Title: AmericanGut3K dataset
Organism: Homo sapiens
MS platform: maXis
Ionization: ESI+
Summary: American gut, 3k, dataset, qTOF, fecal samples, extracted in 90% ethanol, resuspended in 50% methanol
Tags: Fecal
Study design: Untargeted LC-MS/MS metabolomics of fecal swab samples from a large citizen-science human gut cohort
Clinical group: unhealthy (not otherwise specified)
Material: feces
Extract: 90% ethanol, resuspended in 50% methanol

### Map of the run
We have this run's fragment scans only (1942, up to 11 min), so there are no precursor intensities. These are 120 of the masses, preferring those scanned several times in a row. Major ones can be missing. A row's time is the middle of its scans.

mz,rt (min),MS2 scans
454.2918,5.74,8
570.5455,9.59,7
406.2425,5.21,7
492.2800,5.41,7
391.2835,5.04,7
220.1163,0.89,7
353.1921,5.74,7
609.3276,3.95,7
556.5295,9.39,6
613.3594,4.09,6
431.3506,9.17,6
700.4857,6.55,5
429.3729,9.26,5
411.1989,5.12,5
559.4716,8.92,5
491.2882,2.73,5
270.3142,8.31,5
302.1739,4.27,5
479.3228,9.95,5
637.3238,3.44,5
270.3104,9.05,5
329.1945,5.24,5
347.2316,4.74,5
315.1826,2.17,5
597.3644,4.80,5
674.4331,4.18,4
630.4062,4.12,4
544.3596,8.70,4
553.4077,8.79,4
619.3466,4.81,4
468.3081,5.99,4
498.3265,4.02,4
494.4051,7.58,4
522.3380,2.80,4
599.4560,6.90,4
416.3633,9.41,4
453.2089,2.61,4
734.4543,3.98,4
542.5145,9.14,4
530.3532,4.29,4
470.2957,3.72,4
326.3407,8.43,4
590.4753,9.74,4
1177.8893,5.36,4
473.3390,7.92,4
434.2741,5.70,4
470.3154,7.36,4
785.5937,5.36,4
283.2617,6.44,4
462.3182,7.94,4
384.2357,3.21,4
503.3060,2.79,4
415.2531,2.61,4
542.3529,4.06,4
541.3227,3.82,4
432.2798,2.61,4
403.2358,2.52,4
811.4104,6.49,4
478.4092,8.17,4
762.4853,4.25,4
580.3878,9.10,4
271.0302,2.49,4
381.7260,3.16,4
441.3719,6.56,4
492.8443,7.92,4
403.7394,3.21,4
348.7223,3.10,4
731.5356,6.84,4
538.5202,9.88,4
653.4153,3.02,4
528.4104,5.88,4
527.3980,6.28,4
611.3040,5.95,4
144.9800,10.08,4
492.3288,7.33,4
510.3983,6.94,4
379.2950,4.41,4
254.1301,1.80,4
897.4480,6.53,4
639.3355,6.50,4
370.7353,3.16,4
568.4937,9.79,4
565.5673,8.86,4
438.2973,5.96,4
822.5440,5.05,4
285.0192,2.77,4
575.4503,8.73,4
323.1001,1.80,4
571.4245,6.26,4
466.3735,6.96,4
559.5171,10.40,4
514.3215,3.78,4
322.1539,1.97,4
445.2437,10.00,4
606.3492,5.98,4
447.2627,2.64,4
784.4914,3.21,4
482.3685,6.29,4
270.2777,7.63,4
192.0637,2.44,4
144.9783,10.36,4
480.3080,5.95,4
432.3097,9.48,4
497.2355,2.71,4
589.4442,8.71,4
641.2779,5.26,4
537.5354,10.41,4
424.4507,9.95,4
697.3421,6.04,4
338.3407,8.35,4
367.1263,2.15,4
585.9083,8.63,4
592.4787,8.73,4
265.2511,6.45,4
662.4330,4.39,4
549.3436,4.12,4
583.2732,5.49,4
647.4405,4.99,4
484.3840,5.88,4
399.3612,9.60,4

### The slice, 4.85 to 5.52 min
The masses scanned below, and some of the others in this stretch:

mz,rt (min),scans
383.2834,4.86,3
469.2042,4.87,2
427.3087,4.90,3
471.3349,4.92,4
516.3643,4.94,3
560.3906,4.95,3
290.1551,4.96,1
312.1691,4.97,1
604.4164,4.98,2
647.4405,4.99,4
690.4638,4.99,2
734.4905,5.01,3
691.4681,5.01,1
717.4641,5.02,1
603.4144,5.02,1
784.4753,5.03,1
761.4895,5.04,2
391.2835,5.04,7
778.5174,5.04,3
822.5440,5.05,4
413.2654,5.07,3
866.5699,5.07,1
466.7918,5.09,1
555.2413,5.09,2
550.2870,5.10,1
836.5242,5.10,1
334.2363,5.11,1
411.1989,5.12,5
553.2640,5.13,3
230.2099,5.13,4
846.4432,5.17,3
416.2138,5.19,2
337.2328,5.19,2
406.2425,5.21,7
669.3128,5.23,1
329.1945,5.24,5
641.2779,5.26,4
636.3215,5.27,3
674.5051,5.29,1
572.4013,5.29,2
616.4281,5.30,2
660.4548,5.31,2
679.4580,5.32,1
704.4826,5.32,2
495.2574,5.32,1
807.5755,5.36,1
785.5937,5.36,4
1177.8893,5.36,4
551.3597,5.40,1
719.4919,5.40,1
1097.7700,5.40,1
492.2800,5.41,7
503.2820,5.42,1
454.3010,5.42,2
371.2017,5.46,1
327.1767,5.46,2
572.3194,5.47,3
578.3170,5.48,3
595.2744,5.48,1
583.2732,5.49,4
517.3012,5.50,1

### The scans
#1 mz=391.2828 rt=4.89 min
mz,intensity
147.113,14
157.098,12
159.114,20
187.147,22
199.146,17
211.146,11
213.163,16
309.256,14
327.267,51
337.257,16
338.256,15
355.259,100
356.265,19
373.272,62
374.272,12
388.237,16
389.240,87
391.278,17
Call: The ion is C24H39O4+. This scan alone may not settle the call.

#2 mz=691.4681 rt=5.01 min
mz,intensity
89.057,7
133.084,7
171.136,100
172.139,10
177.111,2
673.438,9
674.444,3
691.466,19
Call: Ion formula probably C32H68NO14+. The selected precursor is its M+1 isotope peak.

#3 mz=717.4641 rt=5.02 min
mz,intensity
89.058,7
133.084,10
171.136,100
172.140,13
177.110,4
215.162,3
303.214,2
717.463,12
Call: Ion formula probably C34H69O15+. This scan alone may not settle the call. Much of the strong signal is not assigned to this ion.

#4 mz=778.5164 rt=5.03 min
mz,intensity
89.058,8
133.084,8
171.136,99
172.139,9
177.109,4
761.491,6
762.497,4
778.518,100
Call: The ion is C36H76NO16+. This ion alone may not settle the call.

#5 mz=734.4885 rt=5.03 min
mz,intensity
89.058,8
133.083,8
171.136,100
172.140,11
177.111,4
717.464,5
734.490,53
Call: Ion formula probably C34H72NO15+. This ion alone may not settle the call. Much of the strong signal is not assigned to this ion.

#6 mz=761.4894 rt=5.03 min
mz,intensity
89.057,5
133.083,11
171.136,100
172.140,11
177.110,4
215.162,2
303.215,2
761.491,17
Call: Ion formula probably C36H73O16+. This scan alone may not settle the call. Much of the strong signal is not assigned to this ion.

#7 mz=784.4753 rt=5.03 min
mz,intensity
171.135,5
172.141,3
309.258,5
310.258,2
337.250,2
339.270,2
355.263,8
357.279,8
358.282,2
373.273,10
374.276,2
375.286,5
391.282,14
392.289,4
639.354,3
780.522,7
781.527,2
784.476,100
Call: Ion formula probably C36H72NaO16+. The selected precursor is its M+1 isotope peak.

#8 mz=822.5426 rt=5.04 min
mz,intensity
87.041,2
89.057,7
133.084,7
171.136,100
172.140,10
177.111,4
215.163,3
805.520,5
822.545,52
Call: Ion formula probably C38H80NO17+. This ion alone may not settle the call.

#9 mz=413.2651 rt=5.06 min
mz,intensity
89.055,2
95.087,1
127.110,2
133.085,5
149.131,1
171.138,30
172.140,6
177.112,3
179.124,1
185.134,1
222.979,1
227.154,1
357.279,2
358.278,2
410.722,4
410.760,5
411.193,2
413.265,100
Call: C24H38NaO4+; most likely C24H38O4 as [M+Na]+. No structure assigned. This scan alone may not settle the call.
Structure candidates for C24H38O4 [M+Na]+, most likely first: 0.34 Apocholic acid, CC(CCC(=O)O)C1CCC2=C3CCC4CC(O)CCC4(C)C3CC(O)C21C; 0.66 none of these
Annotated peaks: 149.131 C11H17+; 171.138 C10H19O2+; 413.265 precursor

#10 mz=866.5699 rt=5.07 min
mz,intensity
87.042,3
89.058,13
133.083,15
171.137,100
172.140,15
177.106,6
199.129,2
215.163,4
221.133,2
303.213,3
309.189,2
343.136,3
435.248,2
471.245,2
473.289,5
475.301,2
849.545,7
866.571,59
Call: [M+NH4]+ of C40H80O18; best candidate, uncertain: CCCCCCCC(=O)OCCOCCOCCOCCOCCOCCOCCOCCOCCOCCOCCOCCOCCOCCOCCOCCO. Class: Fatty Acyls.
Structure candidates for C40H80O18 [M+NH4]+, most likely first: 0.70 CCCCCCCC(=O)OCCOCCOCCOCCOCCOCCOCCOCCOCCOCCOCCOCCOCCOCCOCCOCCO; 0.30 none of these
Annotated peaks: 171.137 C10H19O2+; 215.163 C12H23O3+; 473.289 C28H41O6+; 849.545 C40H81O18+; 866.571 precursor

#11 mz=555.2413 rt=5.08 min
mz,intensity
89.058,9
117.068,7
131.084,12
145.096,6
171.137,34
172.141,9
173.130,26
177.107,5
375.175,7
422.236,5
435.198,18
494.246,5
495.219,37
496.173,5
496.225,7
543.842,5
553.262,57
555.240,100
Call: Ion formula probably C25H40NaO12+. This ion alone may not settle the call.
Annotated peaks: 131.084 C10H11+; 171.137 C10H19O2+; 375.175 C19H28NaO6+; 495.219 C23H36NaO10+; 555.240 precursor

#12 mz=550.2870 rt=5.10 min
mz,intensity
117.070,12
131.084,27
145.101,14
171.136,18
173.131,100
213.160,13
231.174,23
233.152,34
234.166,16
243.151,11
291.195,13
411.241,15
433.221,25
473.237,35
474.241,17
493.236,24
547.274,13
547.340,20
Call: Ion formula probably C25H44NO12+. This scan alone may not settle the call.
Annotated peaks: 117.070 C9H9+; 145.101 C11H13+; 171.136 C10H19O2+; 173.131 C13H17+; 231.174 C16H23O+; 233.152 C15H21O2+; 291.195 C18H27O3+; 433.221 C24H33O7+; 473.237 C23H37O10+

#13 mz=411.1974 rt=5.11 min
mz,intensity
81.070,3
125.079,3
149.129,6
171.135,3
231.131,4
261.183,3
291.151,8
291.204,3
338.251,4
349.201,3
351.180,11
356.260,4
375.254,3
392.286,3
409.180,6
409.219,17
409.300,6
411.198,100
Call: Ion formula probably C19H32NaO8+. This scan alone may not settle the call.

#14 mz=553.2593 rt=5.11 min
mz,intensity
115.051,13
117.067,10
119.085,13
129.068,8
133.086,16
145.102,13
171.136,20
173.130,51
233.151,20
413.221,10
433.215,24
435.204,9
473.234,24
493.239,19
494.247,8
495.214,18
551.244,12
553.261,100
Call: Ion formula probably C26H42NaO11+. This scan alone may not settle the call.
Annotated peaks: 119.085 C9H11+; 145.102 C11H13+; 233.151 C13H22NaO2+; 493.239 C24H38NaO9+; 494.247 C24H39NaO9+•; 553.261 precursor

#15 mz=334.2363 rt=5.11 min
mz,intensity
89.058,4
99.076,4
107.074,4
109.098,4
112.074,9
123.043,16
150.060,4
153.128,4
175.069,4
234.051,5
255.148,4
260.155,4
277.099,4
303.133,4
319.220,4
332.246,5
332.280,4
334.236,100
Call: Ion formula probably C20H32NO3+. This scan alone may not settle the call.

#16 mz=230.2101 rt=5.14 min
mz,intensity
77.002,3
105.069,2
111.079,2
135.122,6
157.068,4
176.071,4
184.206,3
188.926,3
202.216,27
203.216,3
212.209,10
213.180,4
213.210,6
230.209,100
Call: Losses from the precursor: CO to 202.216.

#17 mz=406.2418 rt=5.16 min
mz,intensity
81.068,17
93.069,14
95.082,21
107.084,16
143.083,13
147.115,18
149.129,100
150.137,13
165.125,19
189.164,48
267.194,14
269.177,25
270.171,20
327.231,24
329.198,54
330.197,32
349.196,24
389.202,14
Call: The ion is C19H36NO8+. This scan alone may not settle the call. Much of the strong signal is not assigned to this ion.

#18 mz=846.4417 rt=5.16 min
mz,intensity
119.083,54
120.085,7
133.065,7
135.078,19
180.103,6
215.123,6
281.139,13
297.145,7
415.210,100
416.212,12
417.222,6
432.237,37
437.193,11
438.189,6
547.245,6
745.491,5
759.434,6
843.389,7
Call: Ion formula probably C48H64NO12+. This ion alone may not settle the call.
Annotated peaks: 133.065 C9H9O+; 281.139 C15H21O5+; 415.210 C24H31O6+; 417.222 C31H29O+; 432.237 C24H34NO6+; 437.193 C26H29O6+; 438.189 C25H28NO6+

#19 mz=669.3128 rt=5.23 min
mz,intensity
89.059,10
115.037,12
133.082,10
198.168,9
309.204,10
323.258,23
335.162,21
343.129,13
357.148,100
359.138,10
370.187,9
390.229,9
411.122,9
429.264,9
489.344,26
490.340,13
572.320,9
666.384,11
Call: Ion formula probably C31H50NaO14+. This scan alone may not settle the call.
Annotated peaks: 89.059 C4H9O2+; 323.258 C20H35O3+; 357.148 C24H21O3+; 429.264 C26H37O5+

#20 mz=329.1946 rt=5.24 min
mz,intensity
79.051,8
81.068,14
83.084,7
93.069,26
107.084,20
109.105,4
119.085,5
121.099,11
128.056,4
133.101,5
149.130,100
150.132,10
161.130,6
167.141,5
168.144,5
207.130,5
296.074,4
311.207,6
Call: The ion is C17H29O6+. This scan alone may not settle the call. Much of the strong signal is not assigned to this ion.

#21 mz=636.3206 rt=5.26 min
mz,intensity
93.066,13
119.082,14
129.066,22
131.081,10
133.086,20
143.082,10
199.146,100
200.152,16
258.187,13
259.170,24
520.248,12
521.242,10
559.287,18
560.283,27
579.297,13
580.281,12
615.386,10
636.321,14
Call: Small ions: 131.081 C5H11N2O2+.

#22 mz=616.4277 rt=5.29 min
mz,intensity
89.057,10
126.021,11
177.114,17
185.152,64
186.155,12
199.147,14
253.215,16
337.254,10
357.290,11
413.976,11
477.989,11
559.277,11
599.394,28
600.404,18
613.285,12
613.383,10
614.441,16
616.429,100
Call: Ion formula probably C29H62NO12+. This scan alone may not settle the call.

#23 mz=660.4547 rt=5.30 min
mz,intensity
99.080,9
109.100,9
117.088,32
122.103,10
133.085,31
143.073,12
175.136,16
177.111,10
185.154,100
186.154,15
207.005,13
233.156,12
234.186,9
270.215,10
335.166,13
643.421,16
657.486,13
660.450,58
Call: Ion formula probably C31H66NO13+.
Structure candidates for C31H62O13 [M+NH4]+, most likely first: 0.14 CCCCCCCCC(=O)OCCOCCOCCOCCOCCOCCOCCOCCOCCOCCOCCO; 0.86 none of these
Annotated peaks: 99.080 C6H11O+; 175.136 C12H17N+•; 177.111 C8H17O4+; 185.154 C11H21O2+; 234.186 C15H24NO+; 643.421 C31H63O13+; 660.450 precursor

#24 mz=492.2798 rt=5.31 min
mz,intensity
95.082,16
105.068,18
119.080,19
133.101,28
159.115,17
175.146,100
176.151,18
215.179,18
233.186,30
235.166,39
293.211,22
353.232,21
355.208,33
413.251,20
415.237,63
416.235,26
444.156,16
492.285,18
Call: Ion formula probably C23H42NO10+. This scan alone may not settle the call. Much of the strong signal is not assigned to this ion.

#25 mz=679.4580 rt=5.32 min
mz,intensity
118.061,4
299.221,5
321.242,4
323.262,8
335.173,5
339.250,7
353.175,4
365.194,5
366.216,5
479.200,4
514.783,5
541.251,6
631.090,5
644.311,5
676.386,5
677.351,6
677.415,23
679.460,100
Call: Ion formula probably C33H68NaO12+. This ion alone may not settle the call.

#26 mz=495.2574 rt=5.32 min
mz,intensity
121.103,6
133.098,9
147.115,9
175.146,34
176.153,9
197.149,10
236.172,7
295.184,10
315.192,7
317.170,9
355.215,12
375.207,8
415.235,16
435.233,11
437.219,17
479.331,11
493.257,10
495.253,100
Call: Ion formula probably C24H40NaO9+. This scan alone may not settle the call.

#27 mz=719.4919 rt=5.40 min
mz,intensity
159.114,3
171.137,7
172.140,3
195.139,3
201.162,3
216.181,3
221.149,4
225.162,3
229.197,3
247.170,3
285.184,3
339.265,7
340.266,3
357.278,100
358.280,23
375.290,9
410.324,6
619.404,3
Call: Ion formula probably C36H72NaO12+. This ion alone may not settle the call.
Annotated peaks: 171.137 C10H19O2+; 375.290 C24H39O3+

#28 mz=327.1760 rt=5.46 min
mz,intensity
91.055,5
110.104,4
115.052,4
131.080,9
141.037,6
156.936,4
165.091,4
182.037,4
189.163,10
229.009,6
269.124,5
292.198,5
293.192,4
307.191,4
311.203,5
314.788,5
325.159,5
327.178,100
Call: No confident match or formula.

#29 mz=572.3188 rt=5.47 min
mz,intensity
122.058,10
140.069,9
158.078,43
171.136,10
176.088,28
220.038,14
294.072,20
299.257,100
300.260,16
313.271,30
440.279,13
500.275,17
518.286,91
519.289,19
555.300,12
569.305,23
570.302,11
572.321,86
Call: Losses from the precursor: 3 H2O to 518.286.

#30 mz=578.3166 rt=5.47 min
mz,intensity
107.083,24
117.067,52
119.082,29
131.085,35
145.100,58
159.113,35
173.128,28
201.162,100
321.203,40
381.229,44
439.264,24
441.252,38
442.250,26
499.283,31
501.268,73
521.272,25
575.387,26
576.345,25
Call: Ion formula probably C27H48NO12+. This scan alone may not settle the call.

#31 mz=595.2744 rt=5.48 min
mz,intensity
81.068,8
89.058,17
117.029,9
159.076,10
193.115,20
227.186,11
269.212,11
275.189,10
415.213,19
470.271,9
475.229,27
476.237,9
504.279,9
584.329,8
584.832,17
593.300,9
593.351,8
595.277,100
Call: Losses from the precursor: C6H12O6 to 415.213. Small ions: 159.076 C6H11N2O3+.

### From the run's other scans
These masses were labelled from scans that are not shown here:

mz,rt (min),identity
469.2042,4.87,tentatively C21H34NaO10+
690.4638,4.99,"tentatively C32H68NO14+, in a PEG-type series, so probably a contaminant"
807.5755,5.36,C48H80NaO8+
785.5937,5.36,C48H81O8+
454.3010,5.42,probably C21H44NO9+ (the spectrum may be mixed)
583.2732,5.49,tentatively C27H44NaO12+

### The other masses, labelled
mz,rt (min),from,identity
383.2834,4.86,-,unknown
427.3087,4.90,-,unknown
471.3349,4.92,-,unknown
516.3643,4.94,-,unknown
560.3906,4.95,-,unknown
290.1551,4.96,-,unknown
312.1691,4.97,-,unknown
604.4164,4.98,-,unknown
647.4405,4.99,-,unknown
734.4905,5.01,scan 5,"tentatively C34H72NO15+ (the spectrum may be mixed), in a PEG-type series, so probably a contaminant"
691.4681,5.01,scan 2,perhaps an isotope peak of C32H68NO14+
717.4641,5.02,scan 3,tentatively C34H69O15+ (the spectrum may be mixed)
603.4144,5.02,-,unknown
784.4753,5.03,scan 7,perhaps an isotope peak of C36H72NaO16+
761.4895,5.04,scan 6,tentatively C36H73O16+ (the spectrum may be mixed)
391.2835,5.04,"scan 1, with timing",probably [M+H]+ of the molecule that gives 413.2654 (C24H38O4)
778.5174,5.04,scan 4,"probably C36H76NO16+, in a PEG-type series, so probably a contaminant"
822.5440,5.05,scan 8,"tentatively C38H80NO17+, in a PEG-type series, so probably a contaminant"
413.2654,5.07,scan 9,probably C24H38O4 [M+Na]+
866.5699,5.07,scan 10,"tentatively CCCCCCCC(=O)OCCOCCOCCOCCOCCOCCOCCOCCOCCOCCOCCOCCOCCOCCOCCOCCO, C40H80O18 [M+NH4]+, usually a lab contaminant"
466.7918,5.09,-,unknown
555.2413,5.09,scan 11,tentatively C25H40NaO12+
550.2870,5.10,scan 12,tentatively C25H44NO12+
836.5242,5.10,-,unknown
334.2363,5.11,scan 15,tentatively C20H32NO3+
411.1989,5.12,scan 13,tentatively C19H32NaO8+
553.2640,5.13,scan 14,tentatively C26H42NaO11+
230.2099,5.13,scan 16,unknown
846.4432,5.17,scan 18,tentatively C48H64NO12+
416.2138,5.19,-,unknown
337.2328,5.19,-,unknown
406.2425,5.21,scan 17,probably C19H36NO8+ (the spectrum may be mixed)
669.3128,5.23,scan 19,tentatively C31H50NaO14+
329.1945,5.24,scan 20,probably C17H29O6+ (the spectrum may be mixed)
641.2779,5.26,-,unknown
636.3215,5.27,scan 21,unknown
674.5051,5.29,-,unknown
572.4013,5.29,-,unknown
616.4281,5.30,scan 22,tentatively C29H62NO12+
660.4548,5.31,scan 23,tentatively C31H66NO13+
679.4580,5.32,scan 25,tentatively C33H68NaO12+
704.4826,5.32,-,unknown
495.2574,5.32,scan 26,tentatively C24H40NaO9+
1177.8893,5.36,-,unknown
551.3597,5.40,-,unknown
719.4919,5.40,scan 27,tentatively C36H72NaO12+
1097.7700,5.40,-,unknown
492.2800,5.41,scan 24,tentatively C23H42NO10+ (the spectrum may be mixed)
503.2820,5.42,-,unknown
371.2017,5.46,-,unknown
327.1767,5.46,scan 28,unknown
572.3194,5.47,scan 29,unknown
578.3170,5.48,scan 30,tentatively C27H48NO12+
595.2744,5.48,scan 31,unknown
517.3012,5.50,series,"likely a PEG-type polymer or detergent, one of a series 44.026 Da apart in neutral mass"

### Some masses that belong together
- At 5.07 min, 2 masses probably come from one molecule, C24H38O4: 413.2654 [M+Na]+ and 391.2835 [M+H]+.